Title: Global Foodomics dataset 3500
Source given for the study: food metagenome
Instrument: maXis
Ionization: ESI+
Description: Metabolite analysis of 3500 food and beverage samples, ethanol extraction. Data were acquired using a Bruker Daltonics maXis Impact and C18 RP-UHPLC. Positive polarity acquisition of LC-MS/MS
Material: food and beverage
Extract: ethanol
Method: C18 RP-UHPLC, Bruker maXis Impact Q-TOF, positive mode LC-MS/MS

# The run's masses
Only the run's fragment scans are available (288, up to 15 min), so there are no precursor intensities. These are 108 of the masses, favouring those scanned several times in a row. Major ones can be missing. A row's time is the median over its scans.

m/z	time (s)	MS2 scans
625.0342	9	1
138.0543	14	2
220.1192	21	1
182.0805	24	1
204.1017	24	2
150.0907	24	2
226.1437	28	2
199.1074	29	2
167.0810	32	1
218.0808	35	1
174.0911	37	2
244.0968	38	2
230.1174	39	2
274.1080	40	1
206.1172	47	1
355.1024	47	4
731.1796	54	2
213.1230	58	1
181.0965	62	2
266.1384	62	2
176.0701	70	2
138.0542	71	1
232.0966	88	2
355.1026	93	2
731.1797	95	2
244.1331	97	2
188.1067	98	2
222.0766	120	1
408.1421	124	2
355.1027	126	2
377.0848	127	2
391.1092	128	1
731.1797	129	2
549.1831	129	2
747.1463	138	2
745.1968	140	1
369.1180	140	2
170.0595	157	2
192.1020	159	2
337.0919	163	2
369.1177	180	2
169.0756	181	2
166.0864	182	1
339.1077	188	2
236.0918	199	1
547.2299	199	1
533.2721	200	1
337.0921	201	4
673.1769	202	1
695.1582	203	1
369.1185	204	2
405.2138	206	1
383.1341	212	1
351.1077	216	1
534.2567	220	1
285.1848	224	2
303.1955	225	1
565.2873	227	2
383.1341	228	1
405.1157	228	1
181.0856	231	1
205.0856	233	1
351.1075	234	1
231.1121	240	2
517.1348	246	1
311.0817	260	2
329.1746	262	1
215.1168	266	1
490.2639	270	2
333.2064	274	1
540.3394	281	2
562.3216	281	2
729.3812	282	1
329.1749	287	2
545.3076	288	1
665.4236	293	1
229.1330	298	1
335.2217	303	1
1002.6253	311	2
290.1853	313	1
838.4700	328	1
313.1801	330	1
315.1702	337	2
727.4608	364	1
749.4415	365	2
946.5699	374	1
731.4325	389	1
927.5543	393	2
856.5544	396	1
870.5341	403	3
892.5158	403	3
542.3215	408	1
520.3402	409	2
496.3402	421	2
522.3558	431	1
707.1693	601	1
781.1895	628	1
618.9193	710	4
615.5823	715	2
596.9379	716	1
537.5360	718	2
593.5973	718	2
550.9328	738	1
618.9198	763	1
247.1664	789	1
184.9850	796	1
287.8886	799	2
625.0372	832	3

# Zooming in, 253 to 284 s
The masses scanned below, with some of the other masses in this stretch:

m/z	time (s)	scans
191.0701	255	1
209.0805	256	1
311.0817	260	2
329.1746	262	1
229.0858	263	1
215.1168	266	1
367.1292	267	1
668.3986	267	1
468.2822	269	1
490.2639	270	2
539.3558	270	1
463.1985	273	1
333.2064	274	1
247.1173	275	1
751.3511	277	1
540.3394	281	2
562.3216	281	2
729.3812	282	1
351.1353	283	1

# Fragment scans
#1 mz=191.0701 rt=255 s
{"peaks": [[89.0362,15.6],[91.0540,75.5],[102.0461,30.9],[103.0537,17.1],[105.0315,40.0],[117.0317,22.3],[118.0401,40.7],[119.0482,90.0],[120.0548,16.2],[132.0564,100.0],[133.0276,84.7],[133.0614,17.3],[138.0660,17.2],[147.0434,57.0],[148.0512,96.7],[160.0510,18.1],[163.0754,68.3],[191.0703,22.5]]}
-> Composition C11H11O3+; not identified further. (p = 1.00).
Annotated peaks: 191.0703 = C11H11O3+ precursor | 163.0754 = C10H11O2+ loss of CO | 160.0510 = C10H8O2+• | 148.0512 = C9H8O2+• | 147.0434 = C9H7O2+ loss of C2H4O | 138.0660 = C8H10O2+• | 133.0276 = C8H5O2+ loss of C3H6O | 132.0564 = C9H8O+• | 119.0482 = C8H7O+ loss of C3H4O2 | 118.0401 = C8H6O+• | 103.0537 = C8H7+ loss of C3H4O3 | 102.0461 = C8H6+• | 91.0540 = C7H7+ loss of C4H4O3

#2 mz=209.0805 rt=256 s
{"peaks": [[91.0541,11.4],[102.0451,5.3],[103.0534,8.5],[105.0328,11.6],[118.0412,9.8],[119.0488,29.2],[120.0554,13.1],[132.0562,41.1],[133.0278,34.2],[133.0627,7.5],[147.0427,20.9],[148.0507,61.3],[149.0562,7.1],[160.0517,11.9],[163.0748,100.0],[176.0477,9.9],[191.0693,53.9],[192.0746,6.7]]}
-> 3,4-Dimethoxycinnamic acid, C11H12O4, [M+H]+, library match (level 2). SMILES COc1ccc(C=CC(=O)O)cc1OC.
Annotated peaks: 191.0693 = C11H11O3+ loss of H2O | 163.0748 = C10H11O2+ loss of CH2O2 | 160.0517 = C10H8O2+• | 148.0507 = C9H8O2+• | 147.0427 = C9H7O2+ coumaroyl acylium | 133.0278 = C8H5O2+ loss of C3H8O2 | 132.0562 = C9H8O+• | 120.0554 = C8H8O+• | 119.0488 = C8H7O+ loss of C3H6O3 | 105.0328 = C7H5O+ loss of C4H8O3 | 103.0534 = C8H7+ loss of C3H6O4 | 91.0541 = C7H7+ benzyl/tropylium

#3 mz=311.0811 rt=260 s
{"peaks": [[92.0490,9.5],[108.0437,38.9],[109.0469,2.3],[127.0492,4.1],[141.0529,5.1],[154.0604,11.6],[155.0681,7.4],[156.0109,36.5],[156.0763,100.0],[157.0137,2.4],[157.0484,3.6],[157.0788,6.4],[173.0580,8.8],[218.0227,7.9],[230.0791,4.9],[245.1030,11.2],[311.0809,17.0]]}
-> [M+H]+ of C12H14N4O4S, probably Sulfadimethoxine, COc1cc(NS(=O)(=O)c2ccc(N)cc2)nc(OC)n1. (p = 0.79). Class: Benzene and substituted derivatives.
Candidates for C12H14N4O4S [M+H]+, with the chance of each: 79% Sulfadimethoxine, COc1cc(NS(=O)(=O)c2ccc(N)cc2)nc(OC)n1 | 9% sulphamoprine, COc1cc(OC)nc(NS(=O)(=O)c2ccc(N)cc2)n1 | 5% Sulfadoxine, COc1ncnc(NS(=O)(=O)c2ccc(N)cc2)c1OC | 7% something else
Annotated peaks: 311.0809 = C12H15N4O4S+ precursor | 245.1030 = C12H13N4O2+ loss of H2O2S | 218.0227 = C6H8N3O4S+ (piece *S(=O)(=O)Nc1cc(OC)nc(OC)n1) | 156.0763 = C6H10N3O2+ (piece *Nc1cc(OC)nc(OC)n1) | 156.0109 = C6H6NO2S+ (piece *S(=O)(=O)c1ccc(N)cc1) | 154.0604 = C6H8N3O2+ (piece *Nc1cc(OC)nc(OC)n1) | 127.0492 = C5H7N2O2+ loss of C7H8N2O2S | 108.0437 = C6H6NO+ | 92.0490 = C6H6N+ (piece *c1ccc(N)cc1)

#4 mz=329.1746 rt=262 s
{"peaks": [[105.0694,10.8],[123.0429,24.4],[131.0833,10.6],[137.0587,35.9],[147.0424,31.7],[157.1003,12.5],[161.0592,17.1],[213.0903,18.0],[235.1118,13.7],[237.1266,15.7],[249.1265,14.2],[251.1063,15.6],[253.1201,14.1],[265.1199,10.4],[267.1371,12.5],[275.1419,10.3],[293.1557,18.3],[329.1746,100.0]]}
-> Composition C20H25O4+; not identified further. (p = 0.99).
Annotated peaks: 329.1746 = C20H25O4+ precursor | 275.1419 = C20H19O+ loss of 3 H2O | 267.1371 = C18H19O2+ loss of C2H6O2 | 265.1199 = C18H17O2+ | 253.1201 = C17H17O2+ loss of C3H8O2 | 251.1063 = C17H15O2+ | 249.1265 = C18H17O+ | 237.1266 = C17H17O+ loss of C3H8O3 | 235.1118 = C17H15O+ | 213.0903 = C14H13O2+ loss of C6H12O2 | 161.0592 = C10H9O2+ loss of C10H16O2 | 157.1003 = C12H13+ loss of C8H12O4 | 147.0424 = C9H7O2+ loss of C11H18O2 | 137.0587 = C8H9O2+ loss of C12H16O2 | 123.0429 = C7H7O2+ | 105.0694 = C8H9+

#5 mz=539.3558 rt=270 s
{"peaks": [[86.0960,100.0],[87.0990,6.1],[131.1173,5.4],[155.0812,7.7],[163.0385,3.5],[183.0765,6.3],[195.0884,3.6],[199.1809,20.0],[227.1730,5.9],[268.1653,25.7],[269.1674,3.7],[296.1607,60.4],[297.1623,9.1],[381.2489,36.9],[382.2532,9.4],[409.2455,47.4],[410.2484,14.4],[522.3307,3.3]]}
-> Candidate ion formulas, none certain: C25H51N2O10+ 0.16; C31H47N4O4+ 0.08. Low-mass fragments fit 86.0960 C5H12N+.

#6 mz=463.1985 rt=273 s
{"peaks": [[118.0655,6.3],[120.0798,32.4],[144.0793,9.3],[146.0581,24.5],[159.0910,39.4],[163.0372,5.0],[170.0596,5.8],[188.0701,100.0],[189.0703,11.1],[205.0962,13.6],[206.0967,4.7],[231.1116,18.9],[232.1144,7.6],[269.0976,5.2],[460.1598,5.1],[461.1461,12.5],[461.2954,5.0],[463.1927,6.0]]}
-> C25H27N4O5+; most likely C25H26N4O5 as [M+H]+. No structure assigned. (p = 0.89).
Candidates for C25H26N4O5 [M+H]+, with the chance of each: 18% O=C1CCC(C(=O)NC(Cc2ccccc2)C(=O)NC(Cc2c[nH]c3ccccc23)C(=O)O)N1 (in silico) | 10% O=C(CCC1NC(=O)C(Cc2ccccc2)NC1=O)NC(Cc1c[nH]c2ccccc12)C(=O)O | 72% something else
Annotated peaks: 463.1927 = C25H27N4O5+ precursor | 231.1116 = C13H15N2O2+ | 205.0962 = C11H13N2O2+ | 189.0703 = C15H9+ | 188.0701 = C11H10NO2+ | 170.0596 = C11H8NO+ | 159.0910 = C10H11N2+ | 146.0581 = C7H6N4+• | 144.0793 = C10H10N+ | 120.0798 = C8H10N+ | 118.0655 = C8H8N+

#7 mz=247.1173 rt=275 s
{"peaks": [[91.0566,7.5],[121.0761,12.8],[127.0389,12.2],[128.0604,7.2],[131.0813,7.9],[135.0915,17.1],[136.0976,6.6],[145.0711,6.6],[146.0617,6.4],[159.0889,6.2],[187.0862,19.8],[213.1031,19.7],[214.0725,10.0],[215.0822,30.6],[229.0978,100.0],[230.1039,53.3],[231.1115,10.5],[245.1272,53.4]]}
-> Low-mass fragments fit 127.0389 C6H7O3+.

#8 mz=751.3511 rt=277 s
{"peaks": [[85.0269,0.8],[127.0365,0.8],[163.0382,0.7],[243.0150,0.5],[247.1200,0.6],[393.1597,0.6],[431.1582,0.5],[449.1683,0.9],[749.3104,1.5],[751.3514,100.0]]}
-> Best ion formula, uncertain: C36H56NaO15+.

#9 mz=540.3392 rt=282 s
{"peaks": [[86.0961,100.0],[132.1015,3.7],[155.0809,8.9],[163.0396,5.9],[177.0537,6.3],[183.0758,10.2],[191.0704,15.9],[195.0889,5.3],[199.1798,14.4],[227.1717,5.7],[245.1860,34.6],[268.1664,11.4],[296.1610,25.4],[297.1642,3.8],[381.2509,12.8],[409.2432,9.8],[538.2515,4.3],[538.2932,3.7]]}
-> C26H46N5O7+; most likely C26H45N5O7 as [M+H]+. No structure assigned. (p = 0.89).
Annotated peaks: 409.2432 = C20H33N4O5+ loss of C6H13NO2 | 381.2509 = C24H33N2O2+ | 245.1860 = C12H25N2O3+ | 199.1798 = C11H23N2O+ | 191.0704 = C11H11O3+ | 183.0758 = C8H11N2O3+ | 177.0537 = C10H9O3+ | 155.0809 = C7H11N2O2+ | 86.0961 = C5H12N+

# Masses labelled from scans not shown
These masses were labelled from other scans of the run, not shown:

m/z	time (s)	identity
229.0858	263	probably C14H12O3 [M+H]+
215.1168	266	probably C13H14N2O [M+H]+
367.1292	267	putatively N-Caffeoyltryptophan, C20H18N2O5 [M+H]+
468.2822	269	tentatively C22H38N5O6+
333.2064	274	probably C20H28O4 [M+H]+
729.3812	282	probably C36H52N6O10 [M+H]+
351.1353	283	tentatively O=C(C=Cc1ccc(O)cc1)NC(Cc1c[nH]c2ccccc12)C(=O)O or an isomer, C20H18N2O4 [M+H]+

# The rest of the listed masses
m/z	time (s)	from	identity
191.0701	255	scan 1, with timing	probably [M+H-H2O]+ of the molecule that gives 209.0805 (putatively 3,4-Dimethoxycinnamic acid)
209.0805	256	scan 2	putatively 3,4-Dimethoxycinnamic acid, C11H12O4 [M+H]+
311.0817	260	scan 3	likely Sulfadimethoxine, C12H14N4O4S [M+H]+, often an added standard
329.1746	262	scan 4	C20H25O4+
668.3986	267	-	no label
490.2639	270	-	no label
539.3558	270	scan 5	no label
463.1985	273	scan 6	probably C25H26N4O5 [M+H]+
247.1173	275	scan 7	no label
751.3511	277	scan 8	tentatively C36H56NaO15+
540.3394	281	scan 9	probably C26H45N5O7 [M+H]+
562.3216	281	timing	probably [M+Na]+ of the molecule that gives 540.3394 (C26H45N5O7)

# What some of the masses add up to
- At 256 s, 2 masses probably come from one molecule, putatively 3,4-Dimethoxycinnamic acid (C11H12O4): 209.0805 [M+H]+ and 191.0701 [M+H-H2O]+.
- At 281 s, 2 masses probably come from one molecule, C26H45N5O7: 540.3394 [M+H]+ and 562.3216 [M+Na]+.